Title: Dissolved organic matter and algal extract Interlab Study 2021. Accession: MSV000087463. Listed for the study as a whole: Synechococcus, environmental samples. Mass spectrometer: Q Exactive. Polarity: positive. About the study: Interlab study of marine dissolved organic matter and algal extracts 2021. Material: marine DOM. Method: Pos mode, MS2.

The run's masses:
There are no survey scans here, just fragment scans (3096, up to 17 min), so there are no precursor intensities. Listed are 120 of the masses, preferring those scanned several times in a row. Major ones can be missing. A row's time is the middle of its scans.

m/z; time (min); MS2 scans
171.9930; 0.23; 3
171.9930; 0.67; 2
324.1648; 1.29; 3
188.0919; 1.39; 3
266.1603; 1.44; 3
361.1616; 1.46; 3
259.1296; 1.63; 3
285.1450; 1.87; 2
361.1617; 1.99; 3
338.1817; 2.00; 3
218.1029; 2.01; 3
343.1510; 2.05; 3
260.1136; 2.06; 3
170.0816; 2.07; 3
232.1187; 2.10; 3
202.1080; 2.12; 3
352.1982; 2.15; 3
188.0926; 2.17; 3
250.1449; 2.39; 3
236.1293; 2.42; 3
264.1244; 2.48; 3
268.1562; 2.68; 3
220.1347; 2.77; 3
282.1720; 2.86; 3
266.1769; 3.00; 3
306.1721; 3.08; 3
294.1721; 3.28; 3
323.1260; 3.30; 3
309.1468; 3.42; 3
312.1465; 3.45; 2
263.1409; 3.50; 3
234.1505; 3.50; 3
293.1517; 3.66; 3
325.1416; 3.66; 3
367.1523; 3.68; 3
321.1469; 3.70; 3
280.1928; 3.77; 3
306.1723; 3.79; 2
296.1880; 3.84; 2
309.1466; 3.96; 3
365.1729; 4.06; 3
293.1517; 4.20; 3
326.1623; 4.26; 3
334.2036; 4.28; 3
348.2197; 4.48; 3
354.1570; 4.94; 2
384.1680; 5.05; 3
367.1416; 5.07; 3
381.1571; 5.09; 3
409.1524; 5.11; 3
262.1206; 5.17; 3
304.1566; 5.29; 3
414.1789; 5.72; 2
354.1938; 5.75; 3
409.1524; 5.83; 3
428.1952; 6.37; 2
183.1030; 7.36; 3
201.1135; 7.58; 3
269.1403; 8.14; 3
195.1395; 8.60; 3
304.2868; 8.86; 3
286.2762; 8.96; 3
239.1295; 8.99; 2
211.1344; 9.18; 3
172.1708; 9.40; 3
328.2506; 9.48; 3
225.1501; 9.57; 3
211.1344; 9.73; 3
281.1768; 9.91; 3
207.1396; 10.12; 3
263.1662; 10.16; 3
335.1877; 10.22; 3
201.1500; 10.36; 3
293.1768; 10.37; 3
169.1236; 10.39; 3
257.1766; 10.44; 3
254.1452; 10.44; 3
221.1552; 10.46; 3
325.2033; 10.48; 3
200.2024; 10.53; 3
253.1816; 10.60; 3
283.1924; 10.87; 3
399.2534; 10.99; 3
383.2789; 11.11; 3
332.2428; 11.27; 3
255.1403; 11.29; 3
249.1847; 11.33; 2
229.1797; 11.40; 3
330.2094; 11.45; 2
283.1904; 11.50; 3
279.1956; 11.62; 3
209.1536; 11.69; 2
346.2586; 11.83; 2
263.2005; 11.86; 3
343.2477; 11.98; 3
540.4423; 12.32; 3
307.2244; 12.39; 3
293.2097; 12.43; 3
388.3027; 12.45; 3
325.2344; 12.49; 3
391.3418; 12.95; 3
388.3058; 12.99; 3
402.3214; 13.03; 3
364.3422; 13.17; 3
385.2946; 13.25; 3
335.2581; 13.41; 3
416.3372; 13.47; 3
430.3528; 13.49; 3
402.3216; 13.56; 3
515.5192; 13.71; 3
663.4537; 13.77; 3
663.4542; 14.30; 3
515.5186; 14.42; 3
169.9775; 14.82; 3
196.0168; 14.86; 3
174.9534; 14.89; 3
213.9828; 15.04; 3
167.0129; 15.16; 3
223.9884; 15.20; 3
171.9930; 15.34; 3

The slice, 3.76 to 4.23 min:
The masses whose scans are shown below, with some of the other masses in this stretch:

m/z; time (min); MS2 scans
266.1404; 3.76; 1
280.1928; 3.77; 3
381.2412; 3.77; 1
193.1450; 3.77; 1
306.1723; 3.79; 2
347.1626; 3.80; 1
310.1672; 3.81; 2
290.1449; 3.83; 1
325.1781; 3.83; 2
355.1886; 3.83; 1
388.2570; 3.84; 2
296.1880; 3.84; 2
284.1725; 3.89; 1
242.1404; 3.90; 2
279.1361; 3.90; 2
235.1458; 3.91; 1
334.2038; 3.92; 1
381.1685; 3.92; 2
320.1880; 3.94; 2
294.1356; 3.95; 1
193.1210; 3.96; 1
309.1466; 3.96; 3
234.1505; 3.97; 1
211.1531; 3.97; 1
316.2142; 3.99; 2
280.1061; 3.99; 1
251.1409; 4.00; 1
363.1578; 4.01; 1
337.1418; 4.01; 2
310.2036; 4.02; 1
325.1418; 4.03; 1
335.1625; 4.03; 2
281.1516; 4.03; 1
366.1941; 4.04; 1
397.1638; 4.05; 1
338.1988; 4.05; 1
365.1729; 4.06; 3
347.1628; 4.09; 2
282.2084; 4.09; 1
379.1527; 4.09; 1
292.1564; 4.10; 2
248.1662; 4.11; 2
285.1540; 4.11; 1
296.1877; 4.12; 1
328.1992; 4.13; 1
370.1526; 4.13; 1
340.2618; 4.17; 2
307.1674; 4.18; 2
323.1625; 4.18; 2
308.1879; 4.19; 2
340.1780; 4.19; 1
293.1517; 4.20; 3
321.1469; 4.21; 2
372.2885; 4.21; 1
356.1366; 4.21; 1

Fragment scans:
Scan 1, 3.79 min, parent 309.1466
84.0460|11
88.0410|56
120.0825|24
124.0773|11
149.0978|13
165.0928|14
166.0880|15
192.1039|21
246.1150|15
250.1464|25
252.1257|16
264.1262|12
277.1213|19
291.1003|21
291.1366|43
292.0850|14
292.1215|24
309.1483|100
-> Ion formula C15H21N2O5+; adduct and structure open.
Peaks:
  309.1483: precursor
  292.1215: C15H18NO5+ loss of NH3
  291.1366: C15H19N2O4+ loss of H2O
  277.1213: C14H17N2O4+ loss of CH4O
  264.1262: C14H18NO4+ loss of CH3NO
  252.1257: C13H18NO4+ loss of C2H3NO
  250.1464: C14H20NO3+ loss of CHNO2
  246.1150: C14H16NO3+ loss of CH5NO2
  192.1039: C11H14NO2+
  166.0880: C9H12NO2+
  165.0928: C10H13O2+
  149.0978: C10H13O+
  124.0773: C7H10NO+
  120.0825: C8H10N+
  88.0410: C3H6NO2+
  84.0460: C4H6NO+

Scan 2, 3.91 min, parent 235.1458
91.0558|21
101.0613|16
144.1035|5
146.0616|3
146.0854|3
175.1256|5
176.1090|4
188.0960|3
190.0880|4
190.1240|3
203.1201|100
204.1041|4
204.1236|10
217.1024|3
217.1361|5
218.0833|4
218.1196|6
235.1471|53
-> Ion C13H19N2O2+, likely [M+H]+ of C13H18N2O2; structure open.
Peaks:
  235.1471: precursor
  218.1196: C13H16NO2+ loss of NH3
  217.1361: C13H17N2O+ loss of H2O
  203.1201: C12H15N2O+ loss of CH4O
  175.1256: C11H15N2+ loss of C2H4O2
  144.1035: C7H14NO2+ loss of C6H5N
  101.0613: C5H9O2+
  91.0558: C7H7+

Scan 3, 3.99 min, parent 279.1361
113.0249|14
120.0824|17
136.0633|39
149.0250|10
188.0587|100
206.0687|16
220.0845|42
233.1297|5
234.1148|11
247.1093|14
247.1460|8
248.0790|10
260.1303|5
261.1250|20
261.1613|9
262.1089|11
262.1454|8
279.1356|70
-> Ion formula probably C14H19N2O4+. A better scan would help confirm this.

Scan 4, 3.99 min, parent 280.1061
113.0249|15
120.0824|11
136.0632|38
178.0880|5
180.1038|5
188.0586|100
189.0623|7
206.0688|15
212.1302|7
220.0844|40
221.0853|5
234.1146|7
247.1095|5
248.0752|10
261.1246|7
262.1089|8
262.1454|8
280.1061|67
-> Ion C11H14N5O4+, likely [M+H]+ of C11H13N5O4; structure open. Class: Carboxylic acids and derivatives.
Peaks:
  280.1061: precursor
  220.0844: C9H10N5O2+ loss of C2H4O2
  206.0688: C8H8N5O2+ loss of C3H6O2
  188.0586: C8H6N5O+ loss of C3H8O3
  136.0632: C5H6N5+
  120.0824: C8H10N+
  113.0249: C5H5O3+
Candidates for C11H13N5O4 [M+H]+, with the chance of each:
  COC(=O)CC(Nc1ncnc2nc[nH]c12)C(=O)OC (in silico) 0.17
  other 0.83

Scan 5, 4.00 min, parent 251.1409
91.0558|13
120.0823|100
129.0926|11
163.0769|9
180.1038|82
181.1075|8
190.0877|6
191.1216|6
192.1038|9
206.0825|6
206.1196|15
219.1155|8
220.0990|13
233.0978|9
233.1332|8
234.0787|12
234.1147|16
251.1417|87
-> Ion formula C13H19N2O3+; adduct and structure open. Class: Carboxylic acids and derivatives.
Peaks:
  251.1417: precursor
  234.1147: C13H16NO3+ loss of NH3
  220.0990: C12H14NO3+ loss of CH5N
  219.1155: C12H15N2O2+ loss of CH4O
  206.1196: C12H16NO2+ loss of CH3NO
  206.0825: C11H12NO3+ loss of C2H7N
  192.1038: C11H14NO2+ loss of C2H5NO
  190.0877: C11H12NO2+ loss of C2H7NO
  180.1038: C10H14NO2+ loss of C3H5NO
  163.0769: C10H11O2+ loss of C3H8N2O
  129.0926: C7H13O2+
  120.0823: C8H10N+
  91.0558: C7H7+

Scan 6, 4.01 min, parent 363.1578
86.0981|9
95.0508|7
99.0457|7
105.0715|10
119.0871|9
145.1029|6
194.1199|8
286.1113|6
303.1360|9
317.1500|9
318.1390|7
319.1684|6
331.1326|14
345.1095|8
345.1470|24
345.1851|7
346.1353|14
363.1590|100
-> Ion formula probably C18H23N2O6+. A better scan would help confirm this.
Peaks:
  363.1590: precursor
  345.1470: C18H21N2O5+ loss of H2O
  331.1326: C17H19N2O5+ loss of CH4O
  319.1684: C17H23N2O4+ loss of CO2
  303.1360: C16H19N2O4+ loss of C2H4O2
  286.1113: C16H16NO4+ loss of C2H7NO2
  194.1199: C11H16NO2+
  119.0871: C9H11+
  105.0715: C8H9+
  99.0457: C5H7O2+
  95.0508: C6H7O+
  86.0981: C5H12N+

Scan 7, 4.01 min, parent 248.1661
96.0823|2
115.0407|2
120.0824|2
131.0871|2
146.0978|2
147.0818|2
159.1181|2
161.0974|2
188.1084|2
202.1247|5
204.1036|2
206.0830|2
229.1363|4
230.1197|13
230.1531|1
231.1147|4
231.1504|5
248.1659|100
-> Ion formula C15H22NO2+; adduct and structure open.

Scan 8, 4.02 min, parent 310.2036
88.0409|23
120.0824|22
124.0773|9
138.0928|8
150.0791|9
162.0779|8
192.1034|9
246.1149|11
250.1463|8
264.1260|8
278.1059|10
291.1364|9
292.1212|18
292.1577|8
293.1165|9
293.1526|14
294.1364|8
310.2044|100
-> Ion C17H28NO4+, likely [M+H]+ of C17H27NO4; structure open.
Peaks:
  310.2044: precursor
  250.1463: C14H20NO3+ loss of C3H8O
  192.1034: C11H14NO2+
  162.0779: C6H12NO4+
  138.0928: C8H12NO+
  124.0773: C7H10NO+
  120.0824: C8H10N+
  88.0409: C3H6NO2+

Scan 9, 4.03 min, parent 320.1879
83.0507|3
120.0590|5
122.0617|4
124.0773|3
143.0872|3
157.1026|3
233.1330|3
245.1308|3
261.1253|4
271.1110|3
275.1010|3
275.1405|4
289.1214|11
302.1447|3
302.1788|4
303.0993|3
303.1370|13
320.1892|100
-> Losses from the precursor: H2O to 302.1788. Small ions: 157.1026 C12H13+, 143.0872 C11H11+, 124.0773 C7H10NO+, 122.0617 C7H8NO+, 83.0507 C5H7O+.

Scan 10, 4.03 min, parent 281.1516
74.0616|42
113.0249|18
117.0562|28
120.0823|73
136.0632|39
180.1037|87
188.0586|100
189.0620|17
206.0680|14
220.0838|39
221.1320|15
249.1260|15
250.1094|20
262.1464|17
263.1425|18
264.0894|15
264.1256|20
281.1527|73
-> Ion C14H21N2O4+, likely [M+H]+ of C14H20N2O4; structure open. Class: Carboxylic acids and derivatives.
Peaks:
  281.1527: precursor
  264.1256: C14H18NO4+ loss of NH3
  263.1425: C14H19N2O3+ loss of H2O
  250.1094: C13H16NO4+ loss of CH5N
  249.1260: C13H17N2O3+ loss of CH4O
  221.1320: C12H17N2O2+ loss of C2H4O2
  180.1037: C10H14NO2+
  120.0823: C8H10N+
  117.0562: C5H9O3+
  113.0249: C5H5O3+
  74.0616: C3H8NO+

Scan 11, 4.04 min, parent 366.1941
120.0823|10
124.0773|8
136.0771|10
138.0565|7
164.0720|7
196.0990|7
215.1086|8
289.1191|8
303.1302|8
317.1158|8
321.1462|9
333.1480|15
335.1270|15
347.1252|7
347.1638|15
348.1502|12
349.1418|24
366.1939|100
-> Likely metal adduct ion.

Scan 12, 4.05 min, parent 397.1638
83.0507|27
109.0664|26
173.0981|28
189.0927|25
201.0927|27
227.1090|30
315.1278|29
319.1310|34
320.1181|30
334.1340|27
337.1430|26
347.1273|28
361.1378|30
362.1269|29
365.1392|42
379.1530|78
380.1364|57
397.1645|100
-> Best formula C18H24N2O8 as [M+H]+; not identified further.
Peaks:
  397.1645: precursor
  380.1364: C18H22NO8+ loss of NH3
  379.1530: C18H23N2O7+ loss of H2O
  365.1392: C17H21N2O7+ loss of CH4O
  362.1269: C18H20NO7+ loss of H2O + NH3
  347.1273: C17H19N2O6+
  337.1430: C16H21N2O6+ loss of C2H4O2
  319.1310: C16H19N2O5+ loss of C2H6O3
  227.1090: C15H15O2+
  201.0927: C13H13O2+
  189.0927: C12H13O2+
  173.0981: C12H13O+
  109.0664: C7H9O+
  83.0507: C5H7O+

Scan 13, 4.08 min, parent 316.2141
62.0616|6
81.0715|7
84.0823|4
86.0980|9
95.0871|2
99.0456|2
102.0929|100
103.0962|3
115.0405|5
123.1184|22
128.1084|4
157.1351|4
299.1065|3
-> Ion C16H30NO5+, likely [M+H]+ of C16H29NO5; structure open. Class: Fatty Acyls.
Peaks:
  123.1184: C9H15+
  115.0405: C5H7O3+
  102.0929: C5H12NO+
  86.0980: C5H12N+
  84.0823: C5H10N+
  81.0715: C6H9+
  62.0616: C2H8NO+
Candidates for C16H29NO5 [M+H]+, with the chance of each:
  COC(=O)CCC(=O)OCCN1C(C)(C)CC(O)CC1(C)C 0.10
  CC1(C)CC(OC(=O)CCCC(=O)O)CC(C)(C)N1CCO (in silico) 0.04
  COC(=O)CCC(=O)OC1CC(C)(C)N(CCO)C(C)(C)C1 (in silico) 0.04
  other 0.82

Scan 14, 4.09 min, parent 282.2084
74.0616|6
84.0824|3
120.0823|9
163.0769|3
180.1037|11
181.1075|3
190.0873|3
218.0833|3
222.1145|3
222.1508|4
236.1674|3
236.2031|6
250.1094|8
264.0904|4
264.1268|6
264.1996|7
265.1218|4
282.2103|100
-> Ion formula C16H28NO3+; adduct and structure open.
Peaks:
  282.2103: precursor
  264.1996: C16H26NO2+ loss of H2O
  236.2031: C15H26NO+ loss of CH2O2
  236.1674: C14H22NO2+ loss of C2H6O
  222.1508: C13H20NO2+ loss of C3H8O
  180.1037: C10H14NO2+
  120.0823: C8H10N+
  84.0824: C5H10N+
  74.0616: C3H8NO+

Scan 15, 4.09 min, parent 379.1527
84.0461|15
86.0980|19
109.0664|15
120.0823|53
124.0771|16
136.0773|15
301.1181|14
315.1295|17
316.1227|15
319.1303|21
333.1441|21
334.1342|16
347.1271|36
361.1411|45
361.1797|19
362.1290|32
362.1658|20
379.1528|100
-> Appears at about the same time as scan 12, and the two masses fit one molecule, C18H24N2O8, as [M+H]+ there and [M+H-H2O]+ here. The ion is then C18H23N2O7+.
Peaks:
  379.1528: precursor
  362.1290: C18H20NO7+ loss of NH3
  347.1271: C17H19N2O6+ loss of CH4O
  316.1227: C17H18NO5+ loss of CH5NO2
  301.1181: C13H19NO7+•
  136.0773: C8H10NO+
  124.0771: C7H10NO+
  120.0823: C8H10N+
  109.0664: C7H9O+
  86.0980: C5H12N+
  84.0461: C4H6NO+

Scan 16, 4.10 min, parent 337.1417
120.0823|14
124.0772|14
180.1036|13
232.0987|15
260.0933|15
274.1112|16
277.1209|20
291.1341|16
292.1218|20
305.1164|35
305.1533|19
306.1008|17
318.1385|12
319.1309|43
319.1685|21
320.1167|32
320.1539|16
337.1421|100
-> Ion formula C16H21N2O6+; adduct and structure open.
Peaks:
  337.1421: precursor
  320.1167: C16H18NO6+ loss of NH3
  319.1309: C16H19N2O5+ loss of H2O
  306.1008: C15H16NO6+ loss of CH5N
  305.1164: C15H17N2O5+ loss of CH4O
  292.1218: C15H18NO5+ loss of CH3NO
  277.1209: C14H17N2O4+ loss of C2H4O2
  274.1112: C15H16NO4+ loss of CH5NO2
  232.0987: C13H14NO3+
  180.1036: C10H14NO2+
  124.0772: C7H10NO+
  120.0823: C8H10N+

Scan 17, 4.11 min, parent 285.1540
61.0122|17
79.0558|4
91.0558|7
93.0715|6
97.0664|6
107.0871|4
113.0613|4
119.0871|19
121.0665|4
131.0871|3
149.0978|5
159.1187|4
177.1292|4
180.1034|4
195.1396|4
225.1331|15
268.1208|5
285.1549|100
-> Losses from the precursor: C2H4O2 to 225.1331. Small ions: 149.0978 C10H13O+, 121.0665 C8H9O+, 119.0871 C9H11+, 113.0613 C6H9O2+, 107.0871 C8H11+, 97.0664 C6H9O+, 93.0715 C7H9+, 91.0558 C7H7+, 79.0558 C6H7+.

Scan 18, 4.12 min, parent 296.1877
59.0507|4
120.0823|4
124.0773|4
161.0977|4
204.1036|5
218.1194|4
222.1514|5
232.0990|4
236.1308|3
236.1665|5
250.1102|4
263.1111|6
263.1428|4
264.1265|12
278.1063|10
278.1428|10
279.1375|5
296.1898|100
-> Ion formula probably C16H26NO4+.

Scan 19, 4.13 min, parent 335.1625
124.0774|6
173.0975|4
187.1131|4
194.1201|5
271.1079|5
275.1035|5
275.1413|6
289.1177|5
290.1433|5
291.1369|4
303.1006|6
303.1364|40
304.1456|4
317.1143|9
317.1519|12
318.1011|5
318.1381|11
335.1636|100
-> Ion formula C17H23N2O5+; adduct and structure open.
Peaks:
  335.1636: precursor
  318.1381: C17H20NO5+ loss of NH3
  317.1519: C17H21N2O4+ loss of H2O
  304.1456: C16H20N2O4+•
  303.1364: C16H19N2O4+ loss of CH4O
  291.1369: C15H19N2O4+ loss of C2H4O
  290.1433: C16H20NO4+ loss of CH3NO
  275.1413: C15H19N2O3+ loss of C2H4O2
  194.1201: C11H16NO2+
  187.1131: C13H15O+
  173.0975: C12H13O+
  124.0774: C7H10NO+

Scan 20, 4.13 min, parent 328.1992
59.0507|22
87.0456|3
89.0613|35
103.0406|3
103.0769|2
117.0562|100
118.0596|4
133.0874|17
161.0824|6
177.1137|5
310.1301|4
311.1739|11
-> [M+NH4]+ of C13H26O8, probably COC(=O)COCCOCCOCCOCCOCCO. Class: Carboxylic acids and derivatives.
Peaks:
  311.1739: C13H27O8+ loss of NH3
  177.1137: C8H17O4+
  161.0824: C7H13O4+
  117.0562: C5H9O3+
  89.0613: C4H9O2+
  59.0507: C3H7O+
Candidates for C13H26O8 [M+NH4]+, with the chance of each:
  COC(=O)COCCOCCOCCOCCOCCO 0.71
  other 0.29

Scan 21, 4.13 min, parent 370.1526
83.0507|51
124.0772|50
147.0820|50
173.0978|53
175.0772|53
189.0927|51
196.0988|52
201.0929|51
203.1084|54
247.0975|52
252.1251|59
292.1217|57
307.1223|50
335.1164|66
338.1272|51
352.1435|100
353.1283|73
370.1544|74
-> Ion formula C17H24NO8+; adduct and structure open.
Peaks:
  370.1544: precursor
  353.1283: C17H21O8+ loss of NH3
  352.1435: C17H22NO7+ loss of H2O
  338.1272: C16H20NO7+ loss of CH4O
  335.1164: C17H19O7+ loss of H2O + NH3
  307.1223: C16H19O6+ loss of CH5NO2
  292.1217: C15H18NO5+ loss of C2H6O3
  252.1251: C13H18NO4+
  203.1084: C13H15O2+
  201.0929: C13H13O2+
  196.0988: C10H14NO3+
  189.0927: C12H13O2+
  175.0772: C11H11O2+
  173.0978: C12H13O+
  147.0820: C10H11O+
  83.0507: C5H7O+

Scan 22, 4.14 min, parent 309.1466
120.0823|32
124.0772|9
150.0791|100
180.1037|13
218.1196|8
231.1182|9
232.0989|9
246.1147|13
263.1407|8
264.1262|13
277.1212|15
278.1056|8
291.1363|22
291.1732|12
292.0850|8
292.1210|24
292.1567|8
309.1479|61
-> Ion C15H21N2O5+, likely [M+H]+ of C15H20N2O5; structure open. A better scan would help confirm this.
Peaks:
  309.1479: precursor
  292.1210: C15H18NO5+ loss of NH3
  291.1363: C15H19N2O4+ loss of H2O
  278.1056: C14H16NO5+ loss of CH5N
  277.1212: C14H17N2O4+ loss of CH4O
  264.1262: C14H18NO4+ loss of CH3NO
  263.1407: C14H19N2O3+ loss of CH2O2
  246.1147: C14H16NO3+ loss of CH5NO2
  232.0989: C13H14NO3+ loss of C2H7NO2
  218.1196: C13H16NO2+ loss of C2H5NO3
  180.1037: C10H14NO2+
  124.0772: C7H10NO+
  120.0823: C8H10N+

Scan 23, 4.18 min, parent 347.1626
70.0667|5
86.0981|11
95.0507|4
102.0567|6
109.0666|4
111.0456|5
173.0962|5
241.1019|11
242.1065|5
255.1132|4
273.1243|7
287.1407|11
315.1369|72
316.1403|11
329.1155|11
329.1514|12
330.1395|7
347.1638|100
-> Ion formula probably C18H23N2O5+.
Peaks:
  347.1638: precursor
  315.1369: C17H19N2O4+ loss of CH4O
  111.0456: C6H7O2+
  109.0666: C7H9O+
  102.0567: C4H8NO2+
  95.0507: C6H7O+
  86.0981: C5H12N+
  70.0667: C4H8N+

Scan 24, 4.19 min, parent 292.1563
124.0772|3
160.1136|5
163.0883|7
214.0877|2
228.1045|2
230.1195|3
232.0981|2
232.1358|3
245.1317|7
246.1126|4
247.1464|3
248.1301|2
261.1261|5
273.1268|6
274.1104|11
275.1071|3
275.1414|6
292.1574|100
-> Ion formula probably C16H22NO4+. A better scan would help confirm this.

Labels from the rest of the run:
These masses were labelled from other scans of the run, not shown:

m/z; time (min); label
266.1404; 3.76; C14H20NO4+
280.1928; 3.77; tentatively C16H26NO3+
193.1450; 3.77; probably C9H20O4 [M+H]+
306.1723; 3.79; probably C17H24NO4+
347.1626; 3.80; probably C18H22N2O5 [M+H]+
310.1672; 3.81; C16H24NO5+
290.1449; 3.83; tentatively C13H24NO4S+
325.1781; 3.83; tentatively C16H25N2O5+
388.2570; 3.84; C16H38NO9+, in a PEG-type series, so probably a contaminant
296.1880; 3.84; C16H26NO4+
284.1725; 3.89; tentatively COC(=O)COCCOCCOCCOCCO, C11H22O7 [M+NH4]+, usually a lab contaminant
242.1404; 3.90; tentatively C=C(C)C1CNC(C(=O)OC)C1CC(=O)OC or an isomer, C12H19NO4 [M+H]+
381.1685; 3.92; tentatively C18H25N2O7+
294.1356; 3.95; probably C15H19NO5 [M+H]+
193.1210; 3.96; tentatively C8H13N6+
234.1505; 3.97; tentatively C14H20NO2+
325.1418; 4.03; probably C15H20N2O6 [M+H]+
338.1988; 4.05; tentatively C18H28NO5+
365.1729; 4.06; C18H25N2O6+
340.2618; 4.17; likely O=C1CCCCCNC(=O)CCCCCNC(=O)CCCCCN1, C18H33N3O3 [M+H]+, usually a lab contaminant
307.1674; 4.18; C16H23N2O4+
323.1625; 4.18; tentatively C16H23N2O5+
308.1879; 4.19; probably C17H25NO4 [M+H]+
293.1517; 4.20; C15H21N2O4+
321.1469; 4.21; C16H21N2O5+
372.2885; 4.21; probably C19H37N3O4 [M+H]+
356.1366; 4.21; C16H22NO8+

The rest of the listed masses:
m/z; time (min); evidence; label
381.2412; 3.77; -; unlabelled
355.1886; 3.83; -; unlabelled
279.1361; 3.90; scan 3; tentatively C14H19N2O4+
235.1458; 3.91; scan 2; probably C13H18N2O2 [M+H]+
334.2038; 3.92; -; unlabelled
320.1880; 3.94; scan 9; unlabelled
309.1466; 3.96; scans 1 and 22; probably C15H20N2O5 [M+H]+
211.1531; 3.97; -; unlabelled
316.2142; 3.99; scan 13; probably C16H29NO5 [M+H]+
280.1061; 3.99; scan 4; probably C11H13N5O4 [M+H]+
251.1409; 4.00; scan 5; C13H19N2O3+
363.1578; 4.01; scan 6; tentatively C18H23N2O6+
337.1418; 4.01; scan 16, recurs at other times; C16H21N2O6+ (perhaps background, or a peak's tail)
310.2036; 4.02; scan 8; probably C17H27NO4 [M+H]+
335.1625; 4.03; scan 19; C17H23N2O5+
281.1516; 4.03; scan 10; probably C14H20N2O4 [M+H]+
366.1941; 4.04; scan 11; probably a metal adduct ion
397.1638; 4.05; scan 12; probably C18H24N2O8 [M+H]+
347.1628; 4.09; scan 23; tentatively C18H23N2O5+
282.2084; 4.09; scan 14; C16H28NO3+
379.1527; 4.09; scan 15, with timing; probably [M+H-H2O]+ of the molecule that gives 397.1638 (C18H24N2O8)
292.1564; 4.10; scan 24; tentatively C16H22NO4+
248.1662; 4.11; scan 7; probably C15H22NO2+
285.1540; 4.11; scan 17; unlabelled
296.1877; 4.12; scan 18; tentatively C16H26NO4+
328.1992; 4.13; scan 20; likely COC(=O)COCCOCCOCCOCCOCCO, C13H26O8 [M+NH4]+, usually a lab contaminant
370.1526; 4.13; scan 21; C17H24NO8+
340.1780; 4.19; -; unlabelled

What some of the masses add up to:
- At 4.05 min, 2 masses probably come from one molecule, C18H24N2O8: 397.1638 [M+H]+ and 379.1527 [M+H-H2O]+.